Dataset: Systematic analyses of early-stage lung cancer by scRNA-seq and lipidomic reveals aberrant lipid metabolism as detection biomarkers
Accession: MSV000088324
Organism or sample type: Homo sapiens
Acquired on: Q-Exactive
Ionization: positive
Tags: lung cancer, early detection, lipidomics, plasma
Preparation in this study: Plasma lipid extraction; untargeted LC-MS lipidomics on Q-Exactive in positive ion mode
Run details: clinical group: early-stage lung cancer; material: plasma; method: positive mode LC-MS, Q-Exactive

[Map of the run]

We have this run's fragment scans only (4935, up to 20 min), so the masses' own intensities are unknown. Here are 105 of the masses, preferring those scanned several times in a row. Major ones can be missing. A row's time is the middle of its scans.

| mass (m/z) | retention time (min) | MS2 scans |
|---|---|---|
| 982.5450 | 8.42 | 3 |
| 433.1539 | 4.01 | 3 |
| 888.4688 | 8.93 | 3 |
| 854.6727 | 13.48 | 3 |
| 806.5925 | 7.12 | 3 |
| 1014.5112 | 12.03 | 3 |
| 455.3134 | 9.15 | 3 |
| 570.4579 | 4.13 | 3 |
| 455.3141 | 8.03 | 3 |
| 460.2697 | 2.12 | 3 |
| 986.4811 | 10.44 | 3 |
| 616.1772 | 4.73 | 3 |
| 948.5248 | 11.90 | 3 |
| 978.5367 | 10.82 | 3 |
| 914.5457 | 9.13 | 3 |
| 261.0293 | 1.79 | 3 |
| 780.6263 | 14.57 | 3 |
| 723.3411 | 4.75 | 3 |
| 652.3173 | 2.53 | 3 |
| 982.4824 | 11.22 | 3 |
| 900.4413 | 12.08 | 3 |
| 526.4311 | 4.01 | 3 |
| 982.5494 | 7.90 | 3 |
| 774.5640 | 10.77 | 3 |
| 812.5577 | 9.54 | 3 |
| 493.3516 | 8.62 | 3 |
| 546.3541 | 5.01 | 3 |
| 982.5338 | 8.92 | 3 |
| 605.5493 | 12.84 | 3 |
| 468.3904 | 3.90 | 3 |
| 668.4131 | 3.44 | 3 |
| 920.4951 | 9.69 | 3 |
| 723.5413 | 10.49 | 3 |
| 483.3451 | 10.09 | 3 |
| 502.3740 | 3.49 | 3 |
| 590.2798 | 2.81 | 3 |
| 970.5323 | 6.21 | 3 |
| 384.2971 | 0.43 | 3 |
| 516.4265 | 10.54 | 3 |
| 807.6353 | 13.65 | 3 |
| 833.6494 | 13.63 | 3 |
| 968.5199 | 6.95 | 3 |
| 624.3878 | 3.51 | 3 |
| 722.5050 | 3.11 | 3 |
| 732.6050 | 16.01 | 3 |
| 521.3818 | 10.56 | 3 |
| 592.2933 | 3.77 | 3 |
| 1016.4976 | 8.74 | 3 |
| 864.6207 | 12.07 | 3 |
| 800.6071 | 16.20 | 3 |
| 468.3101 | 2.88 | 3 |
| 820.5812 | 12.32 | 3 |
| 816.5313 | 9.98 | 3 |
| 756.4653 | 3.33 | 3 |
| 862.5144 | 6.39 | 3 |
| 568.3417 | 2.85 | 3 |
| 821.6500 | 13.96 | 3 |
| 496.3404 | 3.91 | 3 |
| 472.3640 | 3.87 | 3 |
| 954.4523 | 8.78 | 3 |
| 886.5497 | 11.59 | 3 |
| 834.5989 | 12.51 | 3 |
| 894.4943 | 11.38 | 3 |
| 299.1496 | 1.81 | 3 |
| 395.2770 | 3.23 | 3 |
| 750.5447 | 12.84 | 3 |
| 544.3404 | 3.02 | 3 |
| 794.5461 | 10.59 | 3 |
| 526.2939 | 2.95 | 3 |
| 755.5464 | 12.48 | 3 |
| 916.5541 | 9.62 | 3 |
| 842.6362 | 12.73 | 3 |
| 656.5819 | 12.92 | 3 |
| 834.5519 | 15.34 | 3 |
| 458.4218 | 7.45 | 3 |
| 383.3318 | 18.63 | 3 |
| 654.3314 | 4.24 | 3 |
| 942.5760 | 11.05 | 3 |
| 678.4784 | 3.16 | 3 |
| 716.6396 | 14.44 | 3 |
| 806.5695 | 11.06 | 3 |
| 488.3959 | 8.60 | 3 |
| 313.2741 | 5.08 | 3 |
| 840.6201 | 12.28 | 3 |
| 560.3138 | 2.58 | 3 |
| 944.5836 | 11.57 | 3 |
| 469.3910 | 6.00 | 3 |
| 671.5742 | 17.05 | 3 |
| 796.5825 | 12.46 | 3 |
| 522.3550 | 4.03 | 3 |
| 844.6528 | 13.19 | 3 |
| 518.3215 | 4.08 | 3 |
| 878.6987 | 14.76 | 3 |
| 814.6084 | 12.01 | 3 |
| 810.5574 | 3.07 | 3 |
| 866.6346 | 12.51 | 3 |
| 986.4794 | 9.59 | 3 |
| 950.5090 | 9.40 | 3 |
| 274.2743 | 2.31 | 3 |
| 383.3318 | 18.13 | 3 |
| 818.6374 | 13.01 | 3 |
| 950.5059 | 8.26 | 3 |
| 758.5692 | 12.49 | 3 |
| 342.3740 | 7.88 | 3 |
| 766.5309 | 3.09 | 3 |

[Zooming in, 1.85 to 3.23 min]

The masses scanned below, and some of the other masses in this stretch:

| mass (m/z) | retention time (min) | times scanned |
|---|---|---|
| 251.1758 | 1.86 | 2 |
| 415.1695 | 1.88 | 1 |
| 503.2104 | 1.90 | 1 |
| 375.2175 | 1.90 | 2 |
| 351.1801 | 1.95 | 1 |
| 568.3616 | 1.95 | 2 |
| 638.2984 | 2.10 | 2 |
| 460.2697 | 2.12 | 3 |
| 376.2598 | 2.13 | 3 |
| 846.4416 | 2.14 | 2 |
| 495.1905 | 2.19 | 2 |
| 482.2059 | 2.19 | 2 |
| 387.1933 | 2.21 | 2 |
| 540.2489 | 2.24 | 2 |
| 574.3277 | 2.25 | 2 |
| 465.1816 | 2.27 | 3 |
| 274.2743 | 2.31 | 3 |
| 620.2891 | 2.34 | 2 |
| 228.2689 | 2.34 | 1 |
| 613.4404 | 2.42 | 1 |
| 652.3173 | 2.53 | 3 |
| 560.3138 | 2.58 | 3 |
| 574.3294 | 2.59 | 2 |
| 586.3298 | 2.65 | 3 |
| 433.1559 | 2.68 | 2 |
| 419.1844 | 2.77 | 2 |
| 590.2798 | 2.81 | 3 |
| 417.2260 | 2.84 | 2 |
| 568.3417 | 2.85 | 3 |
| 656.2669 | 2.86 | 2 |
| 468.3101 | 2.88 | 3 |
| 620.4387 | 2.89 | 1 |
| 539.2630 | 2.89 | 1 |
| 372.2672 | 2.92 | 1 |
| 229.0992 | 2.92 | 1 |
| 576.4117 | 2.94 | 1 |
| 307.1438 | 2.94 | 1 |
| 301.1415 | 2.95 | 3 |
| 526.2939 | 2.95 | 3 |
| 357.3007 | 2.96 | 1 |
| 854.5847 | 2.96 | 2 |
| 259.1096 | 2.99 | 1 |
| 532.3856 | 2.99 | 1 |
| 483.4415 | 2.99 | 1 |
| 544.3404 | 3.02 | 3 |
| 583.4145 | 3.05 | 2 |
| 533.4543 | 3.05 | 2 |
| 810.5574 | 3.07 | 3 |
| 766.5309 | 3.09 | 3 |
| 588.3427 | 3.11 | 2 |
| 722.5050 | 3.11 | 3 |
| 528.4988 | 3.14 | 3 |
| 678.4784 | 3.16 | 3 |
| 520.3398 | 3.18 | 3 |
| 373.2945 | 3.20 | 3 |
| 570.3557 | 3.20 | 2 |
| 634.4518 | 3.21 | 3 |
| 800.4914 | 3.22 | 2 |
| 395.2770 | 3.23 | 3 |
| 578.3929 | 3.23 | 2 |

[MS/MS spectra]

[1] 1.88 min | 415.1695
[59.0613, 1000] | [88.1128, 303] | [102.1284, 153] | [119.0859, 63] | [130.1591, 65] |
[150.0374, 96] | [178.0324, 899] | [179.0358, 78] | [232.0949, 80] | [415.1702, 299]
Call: [M+H]+ of C22H26N2O4S, probably Diltiazem, COc1ccc(C2Sc3ccccc3N(CCN(C)C)C(=O)C2OC(C)=O)cc1. (p = 0.80). Class: Benzothiazepines.
Peaks:
- m/z 59.0613 C2H7N2+
- m/z 88.1128 C5H14N+
- m/z 102.1284 C6H16N+
- m/z 119.0859 C9H11+
- m/z 130.1591 C8H20N+
- m/z 150.0374 C8H8NS+
- m/z 178.0324 C9H8NOS+
- m/z 415.1702 C22H27N2O4S+ (precursor)
Possible structures for C22H26N2O4S [M+H]+ (probability):
- Diltiazem, COc1ccc(C2Sc3ccccc3N(CCN(C)C)C(=O)C2OC(C)=O)cc1: 80%
- COc1ccc(C2Sc3ccccc3N(C(C)N(C)C)C(=O)C2OC(C)=O)cc1: 5%
- something else: 15%

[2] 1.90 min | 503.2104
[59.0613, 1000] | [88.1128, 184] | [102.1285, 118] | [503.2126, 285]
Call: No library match. No confident formula. Small ions: 102.1285 C6H16N+, 88.1128 C5H14N+, 59.0613 C2H7N2+.

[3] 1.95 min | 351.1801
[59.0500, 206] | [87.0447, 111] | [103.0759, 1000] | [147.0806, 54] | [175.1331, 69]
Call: Likely formula C19H26O6 ([M+H]+, ion C19H27O6+). (p = 0.71).
Peaks:
- m/z 59.0500 C3H7O+
- m/z 87.0447 C4H7O2+
- m/z 103.0759 C5H11O2+
- m/z 147.0806 C10H11O+
- m/z 175.1331 C9H19O3+
Possible structures for C19H26O6 [M+H]+ (probability):
- COCCOCCOc1cccc2c(OCCOCCO)cccc12: 39%
- something else: 61%

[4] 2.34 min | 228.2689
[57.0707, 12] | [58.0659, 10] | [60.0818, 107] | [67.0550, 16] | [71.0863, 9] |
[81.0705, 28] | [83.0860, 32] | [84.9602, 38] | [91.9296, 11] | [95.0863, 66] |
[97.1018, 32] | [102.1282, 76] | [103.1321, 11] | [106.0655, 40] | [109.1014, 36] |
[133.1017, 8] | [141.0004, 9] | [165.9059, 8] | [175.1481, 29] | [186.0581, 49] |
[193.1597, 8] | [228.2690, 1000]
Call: The ion is C15H34N+.

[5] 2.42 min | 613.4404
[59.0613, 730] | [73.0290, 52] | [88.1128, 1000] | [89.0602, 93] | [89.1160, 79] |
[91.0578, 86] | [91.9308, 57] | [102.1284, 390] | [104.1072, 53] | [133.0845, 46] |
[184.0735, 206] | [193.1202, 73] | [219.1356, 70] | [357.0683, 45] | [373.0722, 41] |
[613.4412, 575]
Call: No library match. No confident formula. Small ions: 104.1072 C5H14NO+, 102.1284 C6H16N+, 89.0602 C4H9O2+, 88.1128 C5H14N+, 73.0290 C3H5O2+, 59.0613 C2H7N2+.

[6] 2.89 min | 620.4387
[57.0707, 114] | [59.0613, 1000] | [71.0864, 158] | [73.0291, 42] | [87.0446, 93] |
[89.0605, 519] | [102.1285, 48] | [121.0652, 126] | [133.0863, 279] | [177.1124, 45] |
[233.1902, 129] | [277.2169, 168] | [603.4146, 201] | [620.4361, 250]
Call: The ion is C32H62NO10+. (p = 0.99).
Peaks:
- m/z 57.0707 C4H9+
- m/z 71.0864 C5H11+
- m/z 73.0291 C3H5O2+
- m/z 87.0446 C4H7O2+
- m/z 89.0605 C4H9O2+
- m/z 121.0652 C8H9O+
- m/z 133.0863 C6H13O3+
- m/z 177.1124 C8H17O4+
- m/z 233.1902 C16H25O+
- m/z 277.2169 C18H29O2+
- m/z 603.4146 C32H59O10+ loss of NH3
- m/z 620.4361 C32H62NO10+ (precursor)

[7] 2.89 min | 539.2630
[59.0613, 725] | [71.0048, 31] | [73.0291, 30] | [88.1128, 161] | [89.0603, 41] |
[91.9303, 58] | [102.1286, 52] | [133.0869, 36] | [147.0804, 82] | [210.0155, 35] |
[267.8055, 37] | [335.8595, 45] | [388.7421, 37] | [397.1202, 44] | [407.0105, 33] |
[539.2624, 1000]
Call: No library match. No confident formula. Small ions: 102.1286 C6H16N+, 89.0603 C4H9O2+, 88.1128 C5H14N+, 59.0613 C2H7N2+.

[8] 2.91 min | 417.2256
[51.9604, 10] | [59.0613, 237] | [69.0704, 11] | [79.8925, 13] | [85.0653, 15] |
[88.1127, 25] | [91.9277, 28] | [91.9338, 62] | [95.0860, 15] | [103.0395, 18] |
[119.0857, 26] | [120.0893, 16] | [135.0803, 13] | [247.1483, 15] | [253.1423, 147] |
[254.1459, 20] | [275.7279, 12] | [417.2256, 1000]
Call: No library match. No confident formula. Small ions: 103.0395 C4H7O3+, 95.0860 C7H11+, 88.1127 C5H14N+, 59.0613 C2H7N2+.

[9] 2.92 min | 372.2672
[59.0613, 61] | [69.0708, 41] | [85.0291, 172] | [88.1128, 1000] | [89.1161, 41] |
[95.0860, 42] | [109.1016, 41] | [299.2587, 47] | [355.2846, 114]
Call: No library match. No confident formula. Small ions: 88.1128 C5H14N+, 85.0291 C4H5O2+, 59.0613 C2H7N2+.

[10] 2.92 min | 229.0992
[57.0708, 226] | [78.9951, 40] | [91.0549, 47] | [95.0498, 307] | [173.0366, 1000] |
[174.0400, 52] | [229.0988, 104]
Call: Likely formula C11H17O3P ([M+H]+, ion C11H18O3P+). (p = 0.76). Class: Benzene and substituted derivatives. This scan alone may not settle the call.
Peaks:
- m/z 57.0708 C4H9+
- m/z 91.0549 C7H7+
- m/z 173.0366 C7H10O3P+ loss of C4H8
- m/z 229.0988 C11H18O3P+ (precursor)
Possible structures for C11H17O3P [M+H]+ (probability):
- (4-tert-butylphenoxy)-methylphosphinic acid, CC(C)(C)c1ccc(OP(C)(=O)O)cc1: 7%
- [butoxy(methyl)phosphoryl]oxybenzene, CCCCOP(C)(=O)Oc1ccccc1: 3%
- something else: 90%

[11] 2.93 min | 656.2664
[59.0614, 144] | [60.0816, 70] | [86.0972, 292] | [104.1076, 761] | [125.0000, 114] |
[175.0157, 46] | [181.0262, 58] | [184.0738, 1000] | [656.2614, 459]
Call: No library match. No confident formula. Small ions: 104.1076 C5H14NO+, 86.0972 C5H12N+, 60.0816 C3H10N+, 59.0614 C2H7N2+. Commonly read as 104.1076 (choline), though other structures fit.

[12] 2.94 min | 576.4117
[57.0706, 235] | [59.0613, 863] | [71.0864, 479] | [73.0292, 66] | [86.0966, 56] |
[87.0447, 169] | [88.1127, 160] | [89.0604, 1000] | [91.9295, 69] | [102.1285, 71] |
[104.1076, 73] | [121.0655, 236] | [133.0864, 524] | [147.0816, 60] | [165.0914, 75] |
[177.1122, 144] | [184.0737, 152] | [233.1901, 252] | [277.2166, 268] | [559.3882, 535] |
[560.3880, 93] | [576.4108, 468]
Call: Tentatively Anapoe-X-114, CC(C)(C)CC(C)(C)c1ccc(OCCOCCOCCOCCOCCOCCOCCOCCO)cc1 (C30H54O9, [M+NH4]+). (p = 0.56).
Peaks:
- m/z 57.0706 C4H9+
- m/z 71.0864 C5H11+
- m/z 73.0292 C3H5O2+
- m/z 87.0447 C4H7O2+
- m/z 89.0604 C4H9O2+
- m/z 121.0655 C8H9O+
- m/z 133.0864 C6H13O3+
- m/z 147.0816 C10H11O+
- m/z 165.0914 C10H13O2+
- m/z 177.1122 C8H17O4+
- m/z 233.1901 C16H25O+
- m/z 277.2166 C18H29O2+
- m/z 559.3882 C30H55O9+ loss of NH3
- m/z 576.4108 C30H58NO9+ (precursor)
Possible structures for C30H54O9 [M+NH4]+ (probability):
- Anapoe-X-114, CC(C)(C)CC(C)(C)c1ccc(OCCOCCOCCOCCOCCOCCOCCOCCO)cc1: 56%
- CCCCCCCCc1ccc(OCCOCCOCCOCCOCCOCCOCCOCCO)cc1: 13%
- something else: 31%

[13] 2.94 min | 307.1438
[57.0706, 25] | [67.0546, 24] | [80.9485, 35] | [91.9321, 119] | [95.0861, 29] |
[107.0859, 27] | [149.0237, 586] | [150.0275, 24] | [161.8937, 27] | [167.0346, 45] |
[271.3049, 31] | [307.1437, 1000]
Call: The ion is C15H25NaO3P+. Another ion of the same compound would help confirm this.

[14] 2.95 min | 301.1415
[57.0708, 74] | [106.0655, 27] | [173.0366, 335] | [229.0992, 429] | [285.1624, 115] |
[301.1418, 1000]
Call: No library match. No confident formula. Small ions: 106.0655 C7H8N+, 57.0708 C4H9+.

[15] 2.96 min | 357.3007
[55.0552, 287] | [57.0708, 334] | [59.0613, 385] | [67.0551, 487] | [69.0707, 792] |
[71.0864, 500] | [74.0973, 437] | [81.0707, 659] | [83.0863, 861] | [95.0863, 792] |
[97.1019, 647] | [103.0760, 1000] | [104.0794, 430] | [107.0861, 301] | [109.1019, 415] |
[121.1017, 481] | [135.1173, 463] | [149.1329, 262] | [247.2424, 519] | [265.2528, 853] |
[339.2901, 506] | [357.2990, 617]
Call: Likely formula C21H40O4 ([M+H]+, ion C21H41O4+). (p = 0.97). Class: Glycerolipids.
Peaks:
- m/z 55.0552 C4H7+
- m/z 57.0708 C4H9+
- m/z 67.0551 C5H7+
- m/z 69.0707 C5H9+
- m/z 71.0864 C5H11+
- m/z 81.0707 C6H9+
- m/z 83.0863 C6H11+
- m/z 95.0863 C7H11+
- m/z 97.1019 C7H13+
- m/z 103.0760 C5H11O2+
- m/z 107.0861 C8H11+
- m/z 109.1019 C8H13+
- m/z 121.1017 C9H13+
- m/z 135.1173 C10H15+
- m/z 149.1329 C11H17+
- m/z 247.2424 C18H31+
- m/z 265.2528 C18H33O+ loss of C3H8O3
- m/z 339.2901 C21H39O3+ loss of H2O
- m/z 357.2990 C21H41O4+ (precursor)

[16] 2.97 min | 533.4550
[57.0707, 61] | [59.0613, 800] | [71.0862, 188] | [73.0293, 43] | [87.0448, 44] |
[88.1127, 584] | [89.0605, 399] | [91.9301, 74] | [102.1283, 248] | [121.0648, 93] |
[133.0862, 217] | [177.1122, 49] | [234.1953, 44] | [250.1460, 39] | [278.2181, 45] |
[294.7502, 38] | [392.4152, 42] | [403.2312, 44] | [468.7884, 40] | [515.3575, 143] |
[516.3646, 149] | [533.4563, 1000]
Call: The ion is C32H62NaO4+. Another ion of the same compound would help confirm this. Some main peaks are unassigned, so the spectrum may be mixed.

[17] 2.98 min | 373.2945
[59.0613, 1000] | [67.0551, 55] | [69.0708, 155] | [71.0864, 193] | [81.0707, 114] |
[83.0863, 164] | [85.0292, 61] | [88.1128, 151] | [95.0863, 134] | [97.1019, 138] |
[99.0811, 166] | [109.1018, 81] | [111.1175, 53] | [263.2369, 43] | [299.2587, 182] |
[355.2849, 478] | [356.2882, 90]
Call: The ion is C21H41O5+. (p = 1.00).
Peaks:
- m/z 67.0551 C5H7+
- m/z 69.0708 C5H9+
- m/z 71.0864 C5H11+
- m/z 81.0707 C6H9+
- m/z 83.0863 C6H11+
- m/z 85.0292 C4H5O2+
- m/z 95.0863 C7H11+
- m/z 97.1019 C7H13+
- m/z 99.0811 C6H11O+
- m/z 109.1018 C8H13+
- m/z 111.1175 C8H15+
- m/z 263.2369 C18H31O+
- m/z 299.2587 C18H35O3+ loss of C3H6O2
- m/z 355.2849 C21H39O4+ loss of H2O

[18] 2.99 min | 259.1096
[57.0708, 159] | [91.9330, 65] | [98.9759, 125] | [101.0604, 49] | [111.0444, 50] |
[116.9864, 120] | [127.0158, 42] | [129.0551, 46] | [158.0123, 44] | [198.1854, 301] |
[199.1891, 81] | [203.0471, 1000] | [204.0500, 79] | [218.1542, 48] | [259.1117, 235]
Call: Tentatively (4-tert-butylphenyl) dimethyl phosphate, COP(=O)(OC)Oc1ccc(C(C)(C)C)cc1 (C12H19O4P, [M+H]+). (p = 0.61).
Peaks:
- m/z 57.0708 C4H9+
- m/z 127.0158 C2H8O4P+
- m/z 203.0471 C8H12O4P+ loss of C4H8
- m/z 259.1117 C12H20O4P+ (precursor)
Possible structures for C12H19O4P [M+H]+ (probability):
- (4-tert-butylphenyl) dimethyl phosphate, COP(=O)(OC)Oc1ccc(C(C)(C)C)cc1: 61%
- something else: 39%

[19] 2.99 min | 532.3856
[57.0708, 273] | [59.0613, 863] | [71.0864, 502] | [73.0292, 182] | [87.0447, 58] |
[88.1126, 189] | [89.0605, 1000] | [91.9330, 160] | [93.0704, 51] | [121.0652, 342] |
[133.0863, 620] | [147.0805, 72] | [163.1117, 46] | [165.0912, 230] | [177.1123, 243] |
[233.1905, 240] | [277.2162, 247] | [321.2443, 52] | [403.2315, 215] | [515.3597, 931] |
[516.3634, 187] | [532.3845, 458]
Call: [M+NH4]+ of C28H50O8, probably CC(C)(C)CC(C)(C)c1ccc(OCCOCCOCCOCCOCCOCCOCCO)cc1. (p = 0.71). Class: Benzene and substituted derivatives.
Peaks:
- m/z 57.0708 C4H9+ (*C(C)(C)C)
- m/z 71.0864 C5H11+ (*CC(C)(C)C)
- m/z 73.0292 C3H5O2+
- m/z 87.0447 C4H7O2+
- m/z 93.0704 C7H9+
- m/z 121.0652 C8H9O+
- m/z 147.0805 C10H11O+
- m/z 163.1117 C11H15O+
- m/z 165.0912 C10H13O2+
- m/z 233.1905 C16H25O+ (*CCOc1ccc(C(C)(C)CC(C)(C)C)cc1)
- m/z 277.2162 C18H29O2+ (*CCOCCOc1ccc(C(C)(C)CC(C)(C)C)cc1)
- m/z 403.2315 C20H35O8+ (*c1ccc(OCCOCCOCCOCCOCCOCCOCCO)cc1)
- m/z 515.3597 C28H51O8+ loss of NH3
- m/z 532.3845 C28H54NO8+ (precursor)
Possible structures for C28H50O8 [M+NH4]+ (probability):
- CC(C)(C)CC(C)(C)c1ccc(OCCOCCOCCOCCOCCOCCOCCO)cc1: 71%
- CCCCCCCCc1ccc(OCCOCCOCCOCCOCCOCCOCCO)cc1: 6%
- something else: 23%

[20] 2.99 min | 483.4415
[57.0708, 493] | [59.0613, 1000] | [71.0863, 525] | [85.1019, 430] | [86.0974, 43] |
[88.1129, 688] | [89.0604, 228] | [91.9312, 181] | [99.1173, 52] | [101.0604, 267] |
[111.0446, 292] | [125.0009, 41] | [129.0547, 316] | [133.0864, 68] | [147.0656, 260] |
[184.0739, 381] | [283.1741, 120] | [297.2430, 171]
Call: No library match. No confident formula. Small ions: 99.1173 C7H15+, 89.0604 C4H9O2+, 88.1129 C5H14N+, 85.1019 C6H13+, 71.0863 C5H11+, 59.0613 C2H7N2+, 57.0708 C4H9+. Commonly read as 89.0604 (polyethylene glycol unit), though other structures fit.

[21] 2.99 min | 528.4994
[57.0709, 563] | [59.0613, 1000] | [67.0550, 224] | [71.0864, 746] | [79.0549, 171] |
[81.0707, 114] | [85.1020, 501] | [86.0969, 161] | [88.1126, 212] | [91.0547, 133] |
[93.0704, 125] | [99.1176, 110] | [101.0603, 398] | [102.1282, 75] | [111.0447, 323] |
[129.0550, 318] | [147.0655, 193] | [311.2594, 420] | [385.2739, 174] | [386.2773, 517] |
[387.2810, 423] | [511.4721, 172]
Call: The ion is C32H66NO4+. (p = 0.96). Class: Fatty Acyls.
Peaks:
- m/z 57.0709 C4H9+
- m/z 67.0550 C5H7+
- m/z 71.0864 C5H11+
- m/z 79.0549 C6H7+
- m/z 81.0707 C6H9+
- m/z 85.1020 C6H13+
- m/z 91.0547 C7H7+
- m/z 93.0704 C7H9+
- m/z 99.1176 C7H15+
- m/z 101.0603 C5H9O2+
- m/z 111.0447 C6H7O2+
- m/z 129.0550 C6H9O3+
- m/z 147.0655 C6H11O4+
- m/z 511.4721 C32H63O4+ loss of NH3

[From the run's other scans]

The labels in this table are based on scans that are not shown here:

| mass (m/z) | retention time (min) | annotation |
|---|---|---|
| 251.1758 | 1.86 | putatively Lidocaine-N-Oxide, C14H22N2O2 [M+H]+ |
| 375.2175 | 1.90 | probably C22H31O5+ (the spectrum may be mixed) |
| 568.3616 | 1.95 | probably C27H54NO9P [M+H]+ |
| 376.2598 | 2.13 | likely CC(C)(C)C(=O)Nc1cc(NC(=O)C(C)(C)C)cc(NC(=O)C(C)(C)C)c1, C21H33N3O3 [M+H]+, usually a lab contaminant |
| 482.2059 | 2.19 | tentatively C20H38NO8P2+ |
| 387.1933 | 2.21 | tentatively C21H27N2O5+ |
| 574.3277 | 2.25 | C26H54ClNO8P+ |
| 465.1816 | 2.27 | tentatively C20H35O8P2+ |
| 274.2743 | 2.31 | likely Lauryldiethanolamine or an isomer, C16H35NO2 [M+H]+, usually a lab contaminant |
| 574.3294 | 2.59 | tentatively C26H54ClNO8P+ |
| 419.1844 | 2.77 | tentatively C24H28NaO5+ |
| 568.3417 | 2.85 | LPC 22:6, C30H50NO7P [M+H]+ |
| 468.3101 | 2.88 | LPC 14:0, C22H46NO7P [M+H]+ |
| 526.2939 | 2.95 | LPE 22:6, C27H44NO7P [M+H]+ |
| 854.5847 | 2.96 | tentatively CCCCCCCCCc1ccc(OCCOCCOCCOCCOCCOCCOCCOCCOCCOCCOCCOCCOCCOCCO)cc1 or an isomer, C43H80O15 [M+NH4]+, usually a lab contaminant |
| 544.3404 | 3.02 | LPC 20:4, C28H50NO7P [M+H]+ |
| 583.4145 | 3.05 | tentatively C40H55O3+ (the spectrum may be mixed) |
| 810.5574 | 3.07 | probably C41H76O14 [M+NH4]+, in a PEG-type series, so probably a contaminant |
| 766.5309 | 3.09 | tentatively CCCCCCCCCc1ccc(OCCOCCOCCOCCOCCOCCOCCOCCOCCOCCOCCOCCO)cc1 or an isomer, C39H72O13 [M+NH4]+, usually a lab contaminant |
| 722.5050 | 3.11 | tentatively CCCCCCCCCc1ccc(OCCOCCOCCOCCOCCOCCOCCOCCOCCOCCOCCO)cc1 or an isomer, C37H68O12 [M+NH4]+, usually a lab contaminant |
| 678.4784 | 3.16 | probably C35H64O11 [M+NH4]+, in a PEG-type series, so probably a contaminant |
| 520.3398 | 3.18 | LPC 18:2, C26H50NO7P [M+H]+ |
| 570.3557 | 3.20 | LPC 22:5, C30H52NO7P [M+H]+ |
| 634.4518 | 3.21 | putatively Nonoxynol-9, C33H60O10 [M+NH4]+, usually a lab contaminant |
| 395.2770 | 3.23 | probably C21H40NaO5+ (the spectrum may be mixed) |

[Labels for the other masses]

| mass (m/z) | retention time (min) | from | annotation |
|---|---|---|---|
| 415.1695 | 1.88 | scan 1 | likely Diltiazem, C22H26N2O4S [M+H]+ |
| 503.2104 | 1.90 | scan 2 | no label |
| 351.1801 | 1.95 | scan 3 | probably C19H26O6 [M+H]+ |
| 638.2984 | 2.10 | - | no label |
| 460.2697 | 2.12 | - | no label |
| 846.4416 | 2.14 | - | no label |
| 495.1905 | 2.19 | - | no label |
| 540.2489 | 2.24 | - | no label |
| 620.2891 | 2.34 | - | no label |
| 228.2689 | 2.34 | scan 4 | probably C15H34N+ |
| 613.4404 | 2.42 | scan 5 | no label |
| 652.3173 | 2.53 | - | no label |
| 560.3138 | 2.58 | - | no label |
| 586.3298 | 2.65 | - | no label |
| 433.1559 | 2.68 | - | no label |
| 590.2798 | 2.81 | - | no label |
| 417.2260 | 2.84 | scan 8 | no label |
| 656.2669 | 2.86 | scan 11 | no label |
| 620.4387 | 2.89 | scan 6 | C32H62NO10+ |
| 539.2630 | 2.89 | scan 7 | no label |
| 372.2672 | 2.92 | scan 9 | no label |
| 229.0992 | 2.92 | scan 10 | probably C11H17O3P [M+H]+ |
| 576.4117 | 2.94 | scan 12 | tentatively Anapoe-X-114, C30H54O9 [M+NH4]+, usually a lab contaminant |
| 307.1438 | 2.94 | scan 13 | probably C15H25NaO3P+ |
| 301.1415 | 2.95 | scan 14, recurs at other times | no label (perhaps background, or a peak's tail) |
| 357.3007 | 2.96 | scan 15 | probably C21H40O4 [M+H]+ |
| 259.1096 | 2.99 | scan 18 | tentatively (4-tert-butylphenyl) dimethyl phosphate, C12H19O4P [M+H]+ |
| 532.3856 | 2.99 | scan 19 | likely CC(C)(C)CC(C)(C)c1ccc(OCCOCCOCCOCCOCCOCCOCCO)cc1, C28H50O8 [M+NH4]+, usually a lab contaminant |
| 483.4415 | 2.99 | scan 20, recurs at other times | no label (perhaps background, or a peak's tail) |
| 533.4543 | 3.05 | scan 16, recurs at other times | probably C32H62NaO4+ (the spectrum may be mixed) (perhaps background, or a peak's tail) |
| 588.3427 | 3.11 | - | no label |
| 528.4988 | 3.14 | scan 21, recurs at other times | C32H66NO4+ (perhaps background, or a peak's tail) |
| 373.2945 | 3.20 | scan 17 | C21H41O5+ |
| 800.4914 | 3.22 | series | likely a PEG-type polymer or detergent, in a series 44.026 Da apart in neutral mass |
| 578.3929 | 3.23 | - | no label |